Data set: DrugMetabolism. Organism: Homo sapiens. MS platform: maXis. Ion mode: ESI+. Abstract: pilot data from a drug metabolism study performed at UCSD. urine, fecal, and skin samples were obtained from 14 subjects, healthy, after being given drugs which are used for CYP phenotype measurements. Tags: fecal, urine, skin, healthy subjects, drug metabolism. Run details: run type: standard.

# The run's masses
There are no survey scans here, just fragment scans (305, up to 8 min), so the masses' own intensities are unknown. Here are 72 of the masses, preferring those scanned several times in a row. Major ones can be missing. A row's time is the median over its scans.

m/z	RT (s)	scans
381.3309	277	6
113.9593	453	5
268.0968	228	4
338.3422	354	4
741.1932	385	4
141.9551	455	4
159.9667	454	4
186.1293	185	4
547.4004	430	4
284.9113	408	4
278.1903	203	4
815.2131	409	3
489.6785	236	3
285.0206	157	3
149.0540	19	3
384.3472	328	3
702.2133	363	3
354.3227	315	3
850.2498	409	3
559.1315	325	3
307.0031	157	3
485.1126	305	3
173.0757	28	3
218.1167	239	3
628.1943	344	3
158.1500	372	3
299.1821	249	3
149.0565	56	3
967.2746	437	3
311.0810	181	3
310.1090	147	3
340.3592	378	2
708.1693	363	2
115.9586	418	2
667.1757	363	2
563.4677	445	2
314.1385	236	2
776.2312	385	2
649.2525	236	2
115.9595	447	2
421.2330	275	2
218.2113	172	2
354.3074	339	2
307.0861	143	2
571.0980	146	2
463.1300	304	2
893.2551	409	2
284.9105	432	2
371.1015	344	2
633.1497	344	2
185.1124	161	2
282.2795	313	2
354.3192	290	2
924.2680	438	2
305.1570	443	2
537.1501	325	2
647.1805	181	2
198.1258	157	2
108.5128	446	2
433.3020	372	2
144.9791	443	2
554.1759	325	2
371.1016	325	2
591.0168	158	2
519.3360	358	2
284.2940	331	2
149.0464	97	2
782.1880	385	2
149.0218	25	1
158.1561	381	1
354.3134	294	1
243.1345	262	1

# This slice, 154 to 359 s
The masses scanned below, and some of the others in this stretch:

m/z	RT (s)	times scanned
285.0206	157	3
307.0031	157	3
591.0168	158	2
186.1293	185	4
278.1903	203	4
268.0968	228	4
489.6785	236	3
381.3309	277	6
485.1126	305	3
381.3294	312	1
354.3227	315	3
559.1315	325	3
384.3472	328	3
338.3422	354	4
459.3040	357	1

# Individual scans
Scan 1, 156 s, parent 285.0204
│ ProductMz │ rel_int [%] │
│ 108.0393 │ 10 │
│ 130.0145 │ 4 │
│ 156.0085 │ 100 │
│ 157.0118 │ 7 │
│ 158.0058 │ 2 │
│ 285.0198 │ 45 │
Best structure, with high confidence: Sulfachloropyridazine, Nc1ccc(S(=O)(=O)Nc2ccc(Cl)nn2)cc1 (C10H9ClN4O2S, [M+H]+). Estimated probability 0.91. Class: Benzene and substituted derivatives.
Annotated peaks:
m/z 285.0198 C10H10ClN4O2S+ precursor
m/z 130.0145 C4H5ClN3+ from *Nc1ccc(Cl)nn1
Chance of each structure for C10H9ClN4O2S [M+H]+:
Sulfachloropyridazine, Nc1ccc(S(=O)(=O)Nc2ccc(Cl)nn2)cc1 0.91
Sulfaclozine, Nc1ccc(S(=O)(=O)Nc2cncc(Cl)n2)cc1 0.04
something else 0.05

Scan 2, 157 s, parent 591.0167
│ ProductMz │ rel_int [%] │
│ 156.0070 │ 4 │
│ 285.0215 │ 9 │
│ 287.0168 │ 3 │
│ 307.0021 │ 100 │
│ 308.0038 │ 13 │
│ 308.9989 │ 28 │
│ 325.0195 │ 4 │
Elutes with scan 1, and together they fit one molecule, C10H9ClN4O2S, as [M+H]+ there and [2M+Na]+ here. That would make the ion C20H18Cl2N8NaO4S2+.

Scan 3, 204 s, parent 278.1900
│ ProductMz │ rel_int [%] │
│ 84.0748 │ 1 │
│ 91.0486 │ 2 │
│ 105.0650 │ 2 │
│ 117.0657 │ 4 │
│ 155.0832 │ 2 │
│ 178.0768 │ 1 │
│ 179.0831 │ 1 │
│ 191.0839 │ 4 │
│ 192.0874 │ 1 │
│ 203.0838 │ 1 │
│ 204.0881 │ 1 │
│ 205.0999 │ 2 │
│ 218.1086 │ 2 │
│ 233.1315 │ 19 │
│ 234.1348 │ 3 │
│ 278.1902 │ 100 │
The ion is C20H24N+. Estimated probability 1.00.
Annotated peaks:
m/z 278.1902 C20H24N+ precursor
m/z 233.1315 C18H17+
m/z 205.0999 C16H13+
m/z 191.0839 C15H11+
m/z 179.0831 C14H11+
m/z 155.0832 C12H11+

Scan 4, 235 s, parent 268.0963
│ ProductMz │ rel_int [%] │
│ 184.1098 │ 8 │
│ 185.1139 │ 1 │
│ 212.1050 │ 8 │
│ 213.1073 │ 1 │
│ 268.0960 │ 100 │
The ion is C16H14NO3+. Estimated probability 0.99. Class: Coumarins and derivatives. Possibly formed in the source.
Annotated peaks:
m/z 268.0960 C16H14NO3+ precursor
m/z 212.1050 C14H14NO+
m/z 184.1098 C13H14N+

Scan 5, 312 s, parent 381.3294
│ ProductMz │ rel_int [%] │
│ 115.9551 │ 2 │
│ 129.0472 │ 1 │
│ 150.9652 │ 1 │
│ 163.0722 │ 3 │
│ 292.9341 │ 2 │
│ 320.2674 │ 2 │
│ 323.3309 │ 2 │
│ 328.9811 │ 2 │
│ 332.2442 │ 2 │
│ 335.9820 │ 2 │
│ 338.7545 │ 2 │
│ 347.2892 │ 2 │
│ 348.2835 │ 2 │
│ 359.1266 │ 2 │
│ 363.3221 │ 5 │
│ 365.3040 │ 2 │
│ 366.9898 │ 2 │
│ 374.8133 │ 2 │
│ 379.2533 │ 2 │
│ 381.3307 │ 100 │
Formula: undetermined. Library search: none.

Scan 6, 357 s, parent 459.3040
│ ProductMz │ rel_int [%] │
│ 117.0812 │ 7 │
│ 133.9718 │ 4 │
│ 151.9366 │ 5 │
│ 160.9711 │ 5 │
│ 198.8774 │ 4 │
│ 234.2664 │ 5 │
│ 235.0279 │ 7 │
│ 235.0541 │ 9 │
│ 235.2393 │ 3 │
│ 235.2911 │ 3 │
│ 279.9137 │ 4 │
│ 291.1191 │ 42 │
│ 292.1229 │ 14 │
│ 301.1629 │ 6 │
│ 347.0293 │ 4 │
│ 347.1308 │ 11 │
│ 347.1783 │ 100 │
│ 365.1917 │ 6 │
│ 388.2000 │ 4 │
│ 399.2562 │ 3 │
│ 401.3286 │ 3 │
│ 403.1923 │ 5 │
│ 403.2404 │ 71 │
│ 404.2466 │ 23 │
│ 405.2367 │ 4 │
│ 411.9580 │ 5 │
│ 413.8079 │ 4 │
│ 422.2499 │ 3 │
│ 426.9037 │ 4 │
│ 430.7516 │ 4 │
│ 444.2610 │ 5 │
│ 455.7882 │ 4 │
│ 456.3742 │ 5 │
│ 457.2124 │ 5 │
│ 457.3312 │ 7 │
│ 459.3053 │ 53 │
Likely formula C28H43O3P ([M+H]+, ion C28H44O3P+). Estimated probability 0.90.
Annotated peaks:
m/z 459.3053 C28H44O3P+ precursor
m/z 403.2404 C24H36O3P+
m/z 347.1783 C20H28O3P+
Chance of each structure for C28H43O3P [M+H]+:
bis(2,4-ditert-butylphenyl) hydrogen phosphite, CC(C)(C)c1ccc(OP(O)Oc2ccc(C(C)(C)C)cc2C(C)(C)C)c(C(C)(C)C)c1 0.53
bis(2,6-ditert-butylphenyl) hydrogen phosphite, CC(C)(C)c1cccc(C(C)(C)C)c1OP(O)Oc1c(C(C)(C)C)cccc1C(C)(C)C 0.03
something else 0.44

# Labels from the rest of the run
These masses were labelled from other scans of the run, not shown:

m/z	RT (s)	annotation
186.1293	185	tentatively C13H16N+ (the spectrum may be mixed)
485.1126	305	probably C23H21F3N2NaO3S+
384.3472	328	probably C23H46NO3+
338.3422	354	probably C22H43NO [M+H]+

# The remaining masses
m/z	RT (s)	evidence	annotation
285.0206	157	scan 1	Sulfachloropyridazine, C10H9ClN4O2S [M+H]+, often an added standard
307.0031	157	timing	probably [M+Na]+ of the molecule that gives 285.0206 (Sulfachloropyridazine), often an added standard
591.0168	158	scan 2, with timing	probably [2M+Na]+ of the molecule that gives 285.0206 (Sulfachloropyridazine), often an added standard
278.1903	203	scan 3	C20H24N+
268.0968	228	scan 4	C16H14NO3+
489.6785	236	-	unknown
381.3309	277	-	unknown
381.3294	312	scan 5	unknown
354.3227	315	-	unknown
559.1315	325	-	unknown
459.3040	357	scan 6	probably C28H43O3P [M+H]+

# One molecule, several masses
- At 157 s, 3 masses probably come from one molecule, Sulfachloropyridazine (C10H9ClN4O2S), often an added standard: 285.0206 [M+H]+, 307.0031 [M+Na]+ and 591.0168 [2M+Na]+.